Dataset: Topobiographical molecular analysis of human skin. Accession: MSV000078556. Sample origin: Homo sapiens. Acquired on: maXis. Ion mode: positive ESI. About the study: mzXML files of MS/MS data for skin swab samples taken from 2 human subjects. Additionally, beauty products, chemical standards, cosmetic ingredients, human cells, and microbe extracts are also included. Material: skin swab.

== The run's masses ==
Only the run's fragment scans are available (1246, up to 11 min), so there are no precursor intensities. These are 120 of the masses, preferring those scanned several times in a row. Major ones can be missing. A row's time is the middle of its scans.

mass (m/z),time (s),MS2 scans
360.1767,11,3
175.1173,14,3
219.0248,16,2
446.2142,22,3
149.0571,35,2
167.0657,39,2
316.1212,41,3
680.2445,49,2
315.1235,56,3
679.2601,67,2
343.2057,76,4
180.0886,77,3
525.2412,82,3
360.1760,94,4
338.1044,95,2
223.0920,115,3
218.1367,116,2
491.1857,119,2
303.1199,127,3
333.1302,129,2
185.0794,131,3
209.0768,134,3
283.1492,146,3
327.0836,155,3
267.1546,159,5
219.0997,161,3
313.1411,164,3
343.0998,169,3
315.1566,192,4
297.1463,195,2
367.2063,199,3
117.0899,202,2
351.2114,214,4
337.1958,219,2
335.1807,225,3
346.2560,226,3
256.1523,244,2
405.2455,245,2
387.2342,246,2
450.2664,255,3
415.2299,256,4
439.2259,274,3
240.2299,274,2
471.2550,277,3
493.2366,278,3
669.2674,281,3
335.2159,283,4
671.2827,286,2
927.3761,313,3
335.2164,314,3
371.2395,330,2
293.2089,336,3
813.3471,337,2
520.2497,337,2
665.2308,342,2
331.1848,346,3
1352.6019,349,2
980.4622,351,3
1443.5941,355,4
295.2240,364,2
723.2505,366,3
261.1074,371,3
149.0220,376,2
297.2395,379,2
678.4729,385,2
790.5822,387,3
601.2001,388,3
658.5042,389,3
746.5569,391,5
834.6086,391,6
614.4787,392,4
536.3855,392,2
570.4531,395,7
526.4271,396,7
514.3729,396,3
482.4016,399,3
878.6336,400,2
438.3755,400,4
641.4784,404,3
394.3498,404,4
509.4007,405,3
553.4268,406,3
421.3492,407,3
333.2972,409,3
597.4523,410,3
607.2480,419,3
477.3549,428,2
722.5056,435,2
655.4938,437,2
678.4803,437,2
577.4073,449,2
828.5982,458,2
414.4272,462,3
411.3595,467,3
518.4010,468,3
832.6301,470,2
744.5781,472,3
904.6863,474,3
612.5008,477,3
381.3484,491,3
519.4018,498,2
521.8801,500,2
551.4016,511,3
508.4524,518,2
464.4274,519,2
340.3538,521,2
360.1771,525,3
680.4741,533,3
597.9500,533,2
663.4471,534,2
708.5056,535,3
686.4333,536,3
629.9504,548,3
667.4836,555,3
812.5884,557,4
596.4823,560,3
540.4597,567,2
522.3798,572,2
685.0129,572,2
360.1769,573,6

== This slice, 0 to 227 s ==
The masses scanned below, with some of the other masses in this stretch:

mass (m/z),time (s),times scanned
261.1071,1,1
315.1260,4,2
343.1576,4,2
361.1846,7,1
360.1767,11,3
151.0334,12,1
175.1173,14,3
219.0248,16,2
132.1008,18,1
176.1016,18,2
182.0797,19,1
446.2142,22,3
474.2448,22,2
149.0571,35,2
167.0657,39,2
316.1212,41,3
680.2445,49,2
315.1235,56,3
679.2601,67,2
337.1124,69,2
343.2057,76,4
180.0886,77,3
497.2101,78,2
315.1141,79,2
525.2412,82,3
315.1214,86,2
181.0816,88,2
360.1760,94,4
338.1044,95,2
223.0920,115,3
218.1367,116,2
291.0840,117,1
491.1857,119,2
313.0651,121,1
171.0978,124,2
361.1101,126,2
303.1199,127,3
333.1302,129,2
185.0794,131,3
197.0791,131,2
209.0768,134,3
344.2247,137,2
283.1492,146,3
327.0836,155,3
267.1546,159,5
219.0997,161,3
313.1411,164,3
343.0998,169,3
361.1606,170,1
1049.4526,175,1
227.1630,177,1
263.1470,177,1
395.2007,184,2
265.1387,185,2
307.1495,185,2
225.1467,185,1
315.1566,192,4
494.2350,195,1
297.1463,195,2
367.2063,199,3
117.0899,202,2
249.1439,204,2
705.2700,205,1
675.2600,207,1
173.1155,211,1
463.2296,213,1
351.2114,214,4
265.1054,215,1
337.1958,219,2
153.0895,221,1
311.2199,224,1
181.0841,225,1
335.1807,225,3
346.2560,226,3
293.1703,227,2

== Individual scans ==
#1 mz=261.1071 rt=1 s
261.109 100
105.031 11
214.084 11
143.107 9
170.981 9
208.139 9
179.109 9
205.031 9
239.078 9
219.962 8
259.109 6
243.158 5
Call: Ion formula probably C13H18NaO4+. This ion alone may not settle the call.

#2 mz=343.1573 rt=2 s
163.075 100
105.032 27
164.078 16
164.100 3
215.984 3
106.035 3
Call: [M+H]+ of C20H22O5; probably Di(propylene glycol) dibenzoate, CC(COCC(C)OC(=O)c1ccccc1)OC(=O)c1ccccc1 or a near isomer. Confidence 0.83. Likely class: Benzene and substituted derivatives.
Fragment ions:
- 163.075 C10H11O2+
- 105.032 C7H5O+
Candidates for C20H22O5 [M+H]+, with the chance of each:
- Di(propylene glycol) dibenzoate, CC(COCC(C)OC(=O)c1ccccc1)OC(=O)c1ccccc1, p=0.30
- 2-(2-benzoyloxypropoxy)propyl benzoate, CC(COC(=O)c1ccccc1)OCC(C)OC(=O)c1ccccc1, p=0.11
- 3-(3-benzoyloxypropoxy)propyl benzoate, O=C(OCCCOCCCOC(=O)c1ccccc1)c1ccccc1, p=0.10
- 2-(1-benzoyloxypropan-2-yloxy)propyl benzoate, CC(COC(=O)c1ccccc1)OC(C)COC(=O)c1ccccc1, p=0.09
- none of these, p=0.40

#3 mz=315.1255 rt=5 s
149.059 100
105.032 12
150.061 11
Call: [M+H]+ of C18H18O5, probably Diethylene glycol dibenzoate, O=C(OCCOCCOC(=O)c1ccccc1)c1ccccc1. Confidence 0.87.
Fragment ions:
- 149.059 C9H9O2+ (*CCOC(=O)c1ccccc1)
- 105.032 C7H5O+ benzoyl
Candidates for C18H18O5 [M+H]+, with the chance of each:
- Diethylene glycol dibenzoate, O=C(OCCOCCOC(=O)c1ccccc1)c1ccccc1, p=0.87
- none of these, p=0.13

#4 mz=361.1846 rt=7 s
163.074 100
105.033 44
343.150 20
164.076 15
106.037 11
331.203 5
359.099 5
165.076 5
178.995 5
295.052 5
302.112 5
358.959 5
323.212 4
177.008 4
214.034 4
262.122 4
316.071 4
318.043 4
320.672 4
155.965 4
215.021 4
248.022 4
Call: Tentatively Di(propylene glycol) dibenzoate, CC(COCC(C)OC(=O)c1ccccc1)OC(=O)c1ccccc1 or a related isomer (C20H22O5, [M+NH4]+). The selected precursor is its M+1 isotope peak. Confidence 0.51.

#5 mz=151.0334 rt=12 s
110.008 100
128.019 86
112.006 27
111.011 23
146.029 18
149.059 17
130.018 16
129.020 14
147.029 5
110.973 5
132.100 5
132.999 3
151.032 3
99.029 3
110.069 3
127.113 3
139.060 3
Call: Likely magnesium adduct ion: MgC5H7N2O2+. Confidence 0.56.

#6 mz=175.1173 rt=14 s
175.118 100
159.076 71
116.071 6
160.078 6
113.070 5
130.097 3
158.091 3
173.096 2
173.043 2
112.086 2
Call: Ion formula probably C6H15N4O2+. This scan alone may not settle the call.

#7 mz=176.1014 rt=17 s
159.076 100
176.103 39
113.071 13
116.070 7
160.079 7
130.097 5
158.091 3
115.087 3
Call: [M+H]+ of C6H13N3O3, probably Citrulline, NC(=O)NCCCC(N)C(=O)O. Confidence 0.90. Likely class: Carboxylic acids and derivatives.
Fragment ions:
- 176.103 C6H14N3O3+ (precursor)
- 159.076 C6H11N2O3+ (NH3 lost)
- 130.097 C5H12N3O+ (CH2O2 lost)
- 116.070 C5H10NO2+ (*CCCC(N)C(=O)O)
- 113.071 C5H9N2O+ (CH5NO2 lost)
Candidates for C6H13N3O3 [M+H]+, with the chance of each:
- Citrulline, NC(=O)NCCCC(N)C(=O)O, p=0.90
- none of these, p=0.10

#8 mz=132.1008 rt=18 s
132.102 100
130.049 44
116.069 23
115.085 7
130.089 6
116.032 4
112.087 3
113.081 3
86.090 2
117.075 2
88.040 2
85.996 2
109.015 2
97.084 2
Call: The ion is C6H14NO2+. This scan alone may not settle the call.

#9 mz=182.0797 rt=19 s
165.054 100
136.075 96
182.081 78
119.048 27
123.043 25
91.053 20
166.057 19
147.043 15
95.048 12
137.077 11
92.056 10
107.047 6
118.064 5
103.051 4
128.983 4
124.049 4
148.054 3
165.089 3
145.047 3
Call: [M+H]+ of C9H11NO3: Tyrosine, NC(Cc1ccc(O)cc1)C(=O)O. Confidence 0.91. Likely class: Carboxylic acids and derivatives.
Fragment ions:
- 165.054 C9H9O3+ (NH3 lost)
- 147.043 C9H7O2+ (H2O + NH3 lost)
- 136.075 C8H10NO+ tyrosine immonium
- 123.043 C7H7O2+ (C2H5NO lost)
- 119.048 C8H7O+ (CH5NO2 lost)
- 118.064 C8H8N+ (CH2O2 + H2O lost)
- 107.047 C7H7O+ hydroxybenzyl
- 95.048 C6H7O+ (*c1ccc(O)cc1)
- 91.053 C7H7+ benzyl/tropylium
Candidates for C9H11NO3 [M+H]+, with the chance of each:
- Tyrosine, NC(Cc1ccc(O)cc1)C(=O)O, p=0.91
- none of these, p=0.09

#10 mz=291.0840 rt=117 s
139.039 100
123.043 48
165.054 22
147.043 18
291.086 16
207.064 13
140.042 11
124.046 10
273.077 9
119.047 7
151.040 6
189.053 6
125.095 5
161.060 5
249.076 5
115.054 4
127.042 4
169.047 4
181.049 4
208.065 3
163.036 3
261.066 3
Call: [M+H]+ of C15H14O6, probably epicatechin, Oc1cc(O)c2c(c1)OC(c1ccc(O)c(O)c1)C(O)C2. Confidence 0.81. Likely class: Flavonoids.
Fragment ions:
- 291.086 C15H15O6+ (precursor)
- 273.077 C15H13O5+ (H2O lost)
- 249.076 C13H13O5+ (C2H2O lost)
- 207.064 C11H11O4+ (C4H4O2 lost)
- 189.053 C11H9O3+
- 169.047 C8H9O4+
- 165.054 C9H9O3+
- 161.060 C10H9O2+
- 151.040 C8H7O3+
- 147.043 C9H7O2+
- 139.039 C7H7O3+
- 123.043 C7H7O2+
- 119.047 C8H7O+
- 115.054 C9H7+
Candidates for C15H14O6 [M+H]+, with the chance of each:
- epicatechin, Oc1cc(O)c2c(c1)OC(c1ccc(O)c(O)c1)C(O)C2, p=0.81
- none of these, p=0.19

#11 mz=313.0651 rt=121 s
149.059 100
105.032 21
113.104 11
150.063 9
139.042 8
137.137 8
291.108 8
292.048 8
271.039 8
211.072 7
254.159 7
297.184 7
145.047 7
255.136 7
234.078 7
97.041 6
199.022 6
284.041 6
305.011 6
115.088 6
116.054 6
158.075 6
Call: Comes out with scan 10, and the two masses fit one molecule, C15H14O6, as [M+H]+ there and [M+Na]+ here. So this ion is probably C15H14NaO6+.
Fragment ions:
- 211.072 C12H12NaO2+
- 149.059 C9H9O2+

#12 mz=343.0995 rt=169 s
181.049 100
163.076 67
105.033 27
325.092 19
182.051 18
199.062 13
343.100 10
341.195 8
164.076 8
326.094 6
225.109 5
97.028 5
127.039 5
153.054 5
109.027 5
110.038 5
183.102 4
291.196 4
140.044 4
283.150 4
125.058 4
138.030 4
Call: The ion is C15H19O9+. Confidence 0.99.
Fragment ions:
- 343.100 C15H19O9+ (precursor)
- 325.092 C15H17O8+ (H2O lost)
- 225.109 C12H17O4+
- 183.102 C10H15O3+
- 181.049 C9H9O4+
- 163.076 C10H11O2+
- 153.054 C8H9O3+
- 127.039 C6H7O3+
- 125.058 C7H9O2+
- 109.027 C6H5O2+
- 105.033 C7H5O+
- 97.028 C5H5O2+

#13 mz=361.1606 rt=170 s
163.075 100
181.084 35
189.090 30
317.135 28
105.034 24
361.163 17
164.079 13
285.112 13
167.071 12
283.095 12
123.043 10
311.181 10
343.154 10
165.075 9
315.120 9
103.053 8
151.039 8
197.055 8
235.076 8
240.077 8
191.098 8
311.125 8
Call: The ion is C20H25O6+. Confidence 0.99.
Fragment ions:
- 361.163 C20H25O6+ (precursor)
- 343.154 C20H23O5+ (H2O lost)
- 317.135 C18H21O5+ (C2H4O lost)
- 315.120 C18H19O5+ (C2H6O lost)
- 311.125 C19H19O4+
- 285.112 C17H17O4+ (C3H8O2 lost)
- 283.095 C17H15O4+
- 189.090 C12H13O2+
- 181.084 C10H13O3+
- 165.075 C6H13O5+
- 163.075 C10H11O2+
- 151.039 C8H7O3+
- 123.043 C7H7O2+
- 105.034 C7H5O+
- 103.053 C8H7+

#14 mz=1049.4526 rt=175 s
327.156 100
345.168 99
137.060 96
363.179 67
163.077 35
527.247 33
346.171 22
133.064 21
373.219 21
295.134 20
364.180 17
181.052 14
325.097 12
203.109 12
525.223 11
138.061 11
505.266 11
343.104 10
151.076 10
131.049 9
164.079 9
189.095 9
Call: The ion is C52H73O22+. Confidence 0.97. Likely class: Lignan glycosides.
Fragment ions:
- 373.219 C19H33O7+
- 363.179 C20H27O6+
- 345.168 C20H25O5+
- 343.104 C15H19O9+
- 327.156 C20H23O4+
- 151.076 C9H11O2+
- 137.060 C8H9O2+
- 133.064 C9H9O+
- 131.049 C9H7O+

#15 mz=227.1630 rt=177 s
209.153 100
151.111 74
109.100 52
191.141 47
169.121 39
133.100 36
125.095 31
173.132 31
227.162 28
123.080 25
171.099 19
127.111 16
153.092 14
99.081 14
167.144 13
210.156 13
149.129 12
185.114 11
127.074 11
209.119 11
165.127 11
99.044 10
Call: Ion C13H23O3+, likely [M+H]+ of C13H22O3; structure open. Confidence 0.93.
Fragment ions:
- 227.162 C13H23O3+ (precursor)
- 209.153 C13H21O2+ (H2O lost)
- 191.141 C13H19O+ (2 H2O lost)
- 185.114 C10H17O3+ (C3H6 lost)
- 173.132 C13H17+ (3 H2O lost)
- 171.099 C9H15O3+ (C4H8 lost)
- 169.121 C10H17O2+ (C3H6O lost)
- 165.127 C11H17O+ (C2H6O2 lost)
- 153.092 C9H13O2+ (C4H10O lost)
- 151.111 C10H15O+ (C3H8O2 lost)
- 133.100 C10H13+
- 127.111 C8H15O+
- 127.074 C7H11O2+
- 125.095 C8H13O+
- 123.080 C8H11O+
- 109.100 C8H13+
- 99.081 C6H11O+
- 99.044 C5H7O2+

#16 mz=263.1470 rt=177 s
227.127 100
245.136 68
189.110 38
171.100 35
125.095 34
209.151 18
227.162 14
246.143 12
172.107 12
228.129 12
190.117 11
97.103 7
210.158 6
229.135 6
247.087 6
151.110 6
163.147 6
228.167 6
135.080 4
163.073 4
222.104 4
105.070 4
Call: Ion C12H23O6+, likely [M+H]+ of C12H22O6; structure open. Confidence 0.95. Likely class: Hydroxy acids and derivatives.
Fragment ions:
- 245.136 C12H21O5+ (H2O lost)
- 227.127 C12H19O4+ (2 H2O lost)
- 189.110 C9H17O4+ (C3H6O2 lost)
- 171.100 C9H15O3+ (C3H8O3 lost)
- 163.073 C10H11O2+
- 151.110 C10H15O+
- 135.080 C9H11O+
- 125.095 C8H13O+
- 105.070 C8H9+
- 97.103 C7H13+

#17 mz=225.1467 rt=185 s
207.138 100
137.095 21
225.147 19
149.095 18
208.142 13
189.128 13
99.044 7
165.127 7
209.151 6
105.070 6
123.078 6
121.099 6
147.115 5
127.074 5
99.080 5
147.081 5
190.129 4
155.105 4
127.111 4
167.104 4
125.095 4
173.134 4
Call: Ion C13H21O3+, likely [M+H]+ of C13H20O3; structure open. Confidence 0.93.
Fragment ions:
- 225.147 C13H21O3+ (precursor)
- 207.138 C13H19O2+ (H2O lost)
- 189.128 C13H17O+ (2 H2O lost)
- 165.127 C11H17O+ (C2H4O2 lost)
- 155.105 C9H15O2+ (C4H6O lost)
- 149.095 C10H13O+ (C3H8O2 lost)
- 147.115 C11H15+ (C2H6O3 lost)
- 147.081 C10H11O+
- 137.095 C9H13O+ (C4H8O2 lost)
- 127.111 C8H15O+ (C5H6O2 lost)
- 127.074 C7H11O2+ (C6H10O lost)
- 123.078 C8H11O+
- 121.099 C9H13+
- 105.070 C8H9+
- 99.080 C6H11O+
- 99.044 C5H7O2+

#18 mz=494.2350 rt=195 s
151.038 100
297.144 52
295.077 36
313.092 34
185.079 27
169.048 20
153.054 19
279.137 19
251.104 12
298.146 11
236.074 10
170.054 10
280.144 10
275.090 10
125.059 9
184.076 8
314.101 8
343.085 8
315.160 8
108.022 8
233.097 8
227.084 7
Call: Ion C25H36NO9+, likely [M+NH4]+ of C25H32O9; structure open. Confidence 0.93.
Fragment ions:
- 313.092 C14H17O8+
- 297.144 C19H21O3+
- 295.077 C14H15O7+
- 275.090 C15H15O5+
- 251.104 C17H15O2+
- 236.074 C8H14NO7+
- 233.097 C17H13O+
- 227.084 C18H11+
- 185.079 C9H13O4+
- 184.076 C12H10NO+
- 169.048 C8H9O4+
- 153.054 C8H9O3+
- 151.038 C8H7O3+
- 125.059 C7H9O2+

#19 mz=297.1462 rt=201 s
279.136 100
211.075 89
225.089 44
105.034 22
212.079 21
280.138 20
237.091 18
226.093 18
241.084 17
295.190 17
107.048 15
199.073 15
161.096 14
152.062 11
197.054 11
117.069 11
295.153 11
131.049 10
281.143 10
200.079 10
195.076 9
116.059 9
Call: Ion C19H21O3+, likely [M+H]+ of C19H20O3; structure open. Confidence 0.93.
Fragment ions:
- 279.136 C19H19O2+ (H2O lost)
- 241.084 C15H13O3+ (C4H8 lost)
- 237.091 C16H13O2+ (C3H8O lost)
- 225.089 C15H13O2+ (C4H8O lost)
- 211.075 C14H11O2+ (C5H10O lost)
- 199.073 C13H11O2+ (C6H10O lost)
- 161.096 C11H13O+
- 131.049 C9H7O+
- 117.069 C9H9+
- 107.048 C7H7O+
- 105.034 C7H5O+
Candidates for C19H20O3 [M+H]+, with the chance of each:
- Acerogenin L, O=C1CCCCc2ccc(cc2)Oc2cc(ccc2O)CC1, p=0.11
- Oc1ccc2cc1Oc1ccc(cc1)CCC(O)CCC=C2 (in silico), p=0.05
- none of these, p=0.84

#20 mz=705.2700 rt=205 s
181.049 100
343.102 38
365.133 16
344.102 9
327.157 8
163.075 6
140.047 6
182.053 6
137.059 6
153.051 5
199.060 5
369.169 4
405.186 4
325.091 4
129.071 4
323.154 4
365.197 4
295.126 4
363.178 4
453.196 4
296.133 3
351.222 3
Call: Ion C35H45O15+, likely [M+H]+ of C35H44O15; structure open. Confidence 0.94. Likely class: Lignan glycosides.
Fragment ions:
- 405.186 C22H29O7+
- 369.169 C22H25O5+
- 365.197 C20H29O6+
- 343.102 C15H19O9+
- 327.157 C20H23O4+
- 325.091 C15H17O8+
- 199.060 C9H11O5+
- 181.049 C9H9O4+
- 163.075 C10H11O2+
- 137.059 C8H9O2+
- 129.071 C10H9+
Candidates for C35H44O15 [M+H]+, with the chance of each:
- COc1cc(CC(CO)C(CO)Cc2ccc(OC3OC(COC(=O)c4cc(OC)c(O)c(OC)c4)C(O)C(O)C3O)c(OC)c2)ccc1O (in silico), p=0.16
- none of these, p=0.84

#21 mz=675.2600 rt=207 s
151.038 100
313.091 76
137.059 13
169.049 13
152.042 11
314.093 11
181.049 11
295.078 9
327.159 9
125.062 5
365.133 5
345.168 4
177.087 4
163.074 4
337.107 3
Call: Ion C34H43O14+, likely [M+H]+ of C34H42O14; structure open. Confidence 0.98. Likely class: Lignan glycosides.
Fragment ions:
- 327.159 C20H23O4+
- 313.091 C14H17O8+
- 295.078 C14H15O7+
- 181.049 C9H9O4+
- 169.049 C8H9O4+
- 151.038 C8H7O3+
- 137.059 C8H9O2+
Candidates for C34H42O14 [M+H]+, with the chance of each:
- COc1cc(CC(CO)C(CO)Cc2ccc(OC3OC(COC(=O)c4ccc(O)c(OC)c4)C(O)C(O)C3O)c(OC)c2)ccc1O, p=0.48
- none of these, p=0.52

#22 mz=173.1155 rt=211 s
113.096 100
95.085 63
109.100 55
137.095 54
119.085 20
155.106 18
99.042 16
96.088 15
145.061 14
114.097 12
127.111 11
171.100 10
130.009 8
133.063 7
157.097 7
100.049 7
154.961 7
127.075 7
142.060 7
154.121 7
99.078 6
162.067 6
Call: The ion is C9H17O3+. Confidence 0.92.
Fragment ions:
- 155.106 C9H15O2+ (H2O lost)
- 137.095 C9H13O+ (2 H2O lost)
- 127.111 C8H15O+ (CH2O2 lost)
- 127.075 C7H11O2+ (C2H6O lost)
- 119.085 C9H11+ (3 H2O lost)
- 113.096 C7H13O+ (C2H4O2 lost)
- 109.100 C8H13+ (CH2O2 + H2O lost)
- 99.078 C6H11O+ (C3H6O2 lost)
- 99.042 C5H7O2+ (C4H10O lost)
- 95.085 C7H11+ (C2H6O3 lost)

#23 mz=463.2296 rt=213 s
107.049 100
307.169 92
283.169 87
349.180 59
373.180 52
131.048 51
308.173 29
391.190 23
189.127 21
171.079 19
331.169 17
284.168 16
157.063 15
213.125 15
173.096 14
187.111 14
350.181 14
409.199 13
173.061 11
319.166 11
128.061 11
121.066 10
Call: Ion C25H35O8+, likely [M+H]+ of C25H34O8; structure open. Confidence 0.96.
Fragment ions:
- 409.199 C25H29O5+ (3 H2O lost)
- 391.190 C25H27O4+
- 319.166 C22H23O2+
- 283.169 C19H23O2+
- 213.125 C15H17O+
- 189.127 C13H17O+
- 187.111 C13H15O+
- 173.096 C12H13O+
- 173.061 C11H9O2+
- 171.079 C12H11O+
- 157.063 C11H9O+
- 131.048 C9H7O+
- 121.066 C8H9O+
- 107.049 C7H7O+
Candidates for C25H34O8 [M+H]+, with the chance of each:
- OCC1OC(OC(CCCCc2ccc(O)cc2)CCc2ccc(O)cc2)C(O)C(O)C1O, p=0.10
- none of these, p=0.90

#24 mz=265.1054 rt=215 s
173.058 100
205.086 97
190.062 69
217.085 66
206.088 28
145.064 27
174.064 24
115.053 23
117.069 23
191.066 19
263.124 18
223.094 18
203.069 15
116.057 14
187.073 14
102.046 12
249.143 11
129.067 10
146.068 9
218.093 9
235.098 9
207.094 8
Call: The ion is C14H17O5+. Confidence 0.99.
Fragment ions:
- 223.094 C12H15O4+ (C2H2O lost)
- 217.085 C13H13O3+ (CH4O2 lost)
- 205.086 C12H13O3+ (C2H4O2 lost)
- 203.069 C12H11O3+ (C2H6O2 lost)
- 187.073 C12H11O2+ (C2H6O3 lost)
- 173.058 C11H9O2+ (C3H8O3 lost)
- 145.064 C10H9O+
- 117.069 C9H9+
- 115.053 C9H7+

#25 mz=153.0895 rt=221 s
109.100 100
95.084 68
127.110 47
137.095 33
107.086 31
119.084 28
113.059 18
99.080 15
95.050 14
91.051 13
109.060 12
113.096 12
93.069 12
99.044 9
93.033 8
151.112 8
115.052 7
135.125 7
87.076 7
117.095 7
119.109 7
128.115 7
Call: The ion is C9H13O2+. Confidence 0.93.
Fragment ions:
- 113.059 C6H9O2+ (C3H4 lost)
- 109.100 C8H13+ (CO2 lost)
- 107.086 C8H11+ (CH2O2 lost)
- 99.080 C6H11O+ (C3H2O lost)
- 99.044 C5H7O2+ (C4H6 lost)
- 95.084 C7H11+ (C2H2O2 lost)
- 95.050 C6H7O+ (C3H6O lost)
- 93.069 C7H9+ (C2H4O2 lost)
- 93.033 C6H5O+ (C3H8O lost)

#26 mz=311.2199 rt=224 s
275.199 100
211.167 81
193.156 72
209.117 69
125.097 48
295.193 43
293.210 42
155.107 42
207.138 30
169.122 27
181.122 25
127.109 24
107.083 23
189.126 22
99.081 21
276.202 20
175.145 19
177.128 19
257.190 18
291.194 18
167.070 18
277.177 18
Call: The ion is C18H31O4+. Confidence 0.99.
Fragment ions:
- 293.210 C18H29O3+ (H2O lost)
- 277.177 C17H25O3+
- 275.199 C18H27O2+ (2 H2O lost)
- 257.190 C18H25O+ (3 H2O lost)
- 211.167 C13H23O2+
- 209.117 C12H17O3+
- 207.138 C13H19O2+
- 193.156 C13H21O+
- 181.122 C11H17O2+
- 177.128 C12H17O+
- 175.145 C13H19+
- 169.122 C10H17O2+
- 167.070 C9H11O3+
- 155.107 C9H15O2+
- 127.109 C8H15O+
- 125.097 C8H13O+
- 107.083 C8H11+
- 99.081 C6H11O+

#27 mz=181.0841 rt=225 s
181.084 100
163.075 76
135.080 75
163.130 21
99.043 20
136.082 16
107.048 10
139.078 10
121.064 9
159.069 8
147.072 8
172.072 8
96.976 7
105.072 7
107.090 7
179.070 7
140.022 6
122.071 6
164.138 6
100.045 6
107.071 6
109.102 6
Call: The ion is C10H13O3+. Confidence 0.97.
Fragment ions:
- 181.084 C10H13O3+ (precursor)
- 163.075 C10H11O2+ (H2O lost)
- 135.080 C9H11O+ (CH2O2 lost)
- 121.064 C8H9O+ (C2H4O2 lost)
- 109.102 C8H13+ (C2O3 lost)
- 107.048 C7H7O+ (C3H6O2 lost)
- 99.043 C5H7O2+ (C5H6O lost)

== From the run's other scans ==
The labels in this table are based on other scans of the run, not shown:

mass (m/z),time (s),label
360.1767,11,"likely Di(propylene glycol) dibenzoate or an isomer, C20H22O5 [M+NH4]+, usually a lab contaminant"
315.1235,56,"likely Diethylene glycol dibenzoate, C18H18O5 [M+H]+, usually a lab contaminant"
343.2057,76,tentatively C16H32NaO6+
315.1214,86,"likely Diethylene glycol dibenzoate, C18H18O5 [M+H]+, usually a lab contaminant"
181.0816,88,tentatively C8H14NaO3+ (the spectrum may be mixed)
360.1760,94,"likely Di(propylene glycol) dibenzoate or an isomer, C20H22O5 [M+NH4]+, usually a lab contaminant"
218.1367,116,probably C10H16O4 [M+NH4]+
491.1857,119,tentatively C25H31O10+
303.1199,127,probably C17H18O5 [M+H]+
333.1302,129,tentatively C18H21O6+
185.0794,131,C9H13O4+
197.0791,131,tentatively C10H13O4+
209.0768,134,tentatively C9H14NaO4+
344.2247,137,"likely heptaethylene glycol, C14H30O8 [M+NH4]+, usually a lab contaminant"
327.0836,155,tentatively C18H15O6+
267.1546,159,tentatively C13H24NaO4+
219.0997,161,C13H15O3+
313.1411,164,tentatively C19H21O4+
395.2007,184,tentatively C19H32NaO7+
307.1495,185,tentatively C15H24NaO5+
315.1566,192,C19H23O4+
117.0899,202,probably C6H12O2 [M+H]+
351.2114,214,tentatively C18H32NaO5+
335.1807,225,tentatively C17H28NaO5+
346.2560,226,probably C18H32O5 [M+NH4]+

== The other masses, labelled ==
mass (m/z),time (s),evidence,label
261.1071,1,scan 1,tentatively C13H18NaO4+
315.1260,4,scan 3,"likely Diethylene glycol dibenzoate, C18H18O5 [M+H]+, usually a lab contaminant"
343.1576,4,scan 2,"likely Di(propylene glycol) dibenzoate or an isomer, C20H22O5 [M+H]+, usually a lab contaminant"
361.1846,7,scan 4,perhaps an isotope peak of C20H26NO5+
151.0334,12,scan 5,probably a magnesium adduct ion
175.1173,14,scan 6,tentatively C6H15N4O2+
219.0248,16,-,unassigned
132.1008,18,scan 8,probably C6H14NO2+
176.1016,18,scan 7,"likely Citrulline, C6H13N3O3 [M+H]+"
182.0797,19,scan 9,"Tyrosine, C9H11NO3 [M+H]+"
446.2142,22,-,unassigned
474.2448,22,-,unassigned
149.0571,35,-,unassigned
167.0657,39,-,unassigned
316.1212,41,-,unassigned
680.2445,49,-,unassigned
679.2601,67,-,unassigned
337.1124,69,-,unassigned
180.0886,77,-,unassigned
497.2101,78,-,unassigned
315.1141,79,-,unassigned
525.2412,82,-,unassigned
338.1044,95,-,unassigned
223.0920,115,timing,probably [M+Na]+ of the molecule that gives 218.1367 (C10H16O4)
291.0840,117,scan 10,"likely epicatechin, C15H14O6 [M+H]+"
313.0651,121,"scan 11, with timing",probably [M+Na]+ of the molecule that gives 291.0840 (likely epicatechin)
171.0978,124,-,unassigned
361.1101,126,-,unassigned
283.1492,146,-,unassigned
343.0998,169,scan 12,C15H19O9+
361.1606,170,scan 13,C20H25O6+
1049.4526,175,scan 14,C52H73O22+
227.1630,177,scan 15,probably C13H22O3 [M+H]+
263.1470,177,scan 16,probably C12H22O6 [M+H]+
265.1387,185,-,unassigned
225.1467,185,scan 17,probably C13H20O3 [M+H]+
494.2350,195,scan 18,probably C25H32O9 [M+NH4]+
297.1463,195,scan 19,probably C19H20O3 [M+H]+
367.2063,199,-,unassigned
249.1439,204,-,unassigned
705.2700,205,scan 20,probably C35H44O15 [M+H]+
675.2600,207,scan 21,probably C34H42O14 [M+H]+
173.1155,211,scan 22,C9H17O3+
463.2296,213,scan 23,probably C25H34O8 [M+H]+
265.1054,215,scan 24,C14H17O5+
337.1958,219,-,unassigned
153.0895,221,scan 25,C9H13O2+
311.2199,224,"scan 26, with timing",probably [M+H-H2O]+ of the molecule that gives 346.2560 (C18H32O5)
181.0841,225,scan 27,C10H13O3+
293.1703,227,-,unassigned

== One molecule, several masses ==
- At 116 s, 2 masses probably come from one molecule, C10H16O4: 218.1367 [M+NH4]+ and 223.0920 [M+Na]+.
- At 117 s, 2 masses probably come from one molecule, likely epicatechin (C15H14O6): 291.0840 [M+H]+ and 313.0651 [M+Na]+.
- At 226 s, 2 masses probably come from one molecule, C18H32O5: 346.2560 [M+NH4]+ and 311.2199 [M+H-H2O]+.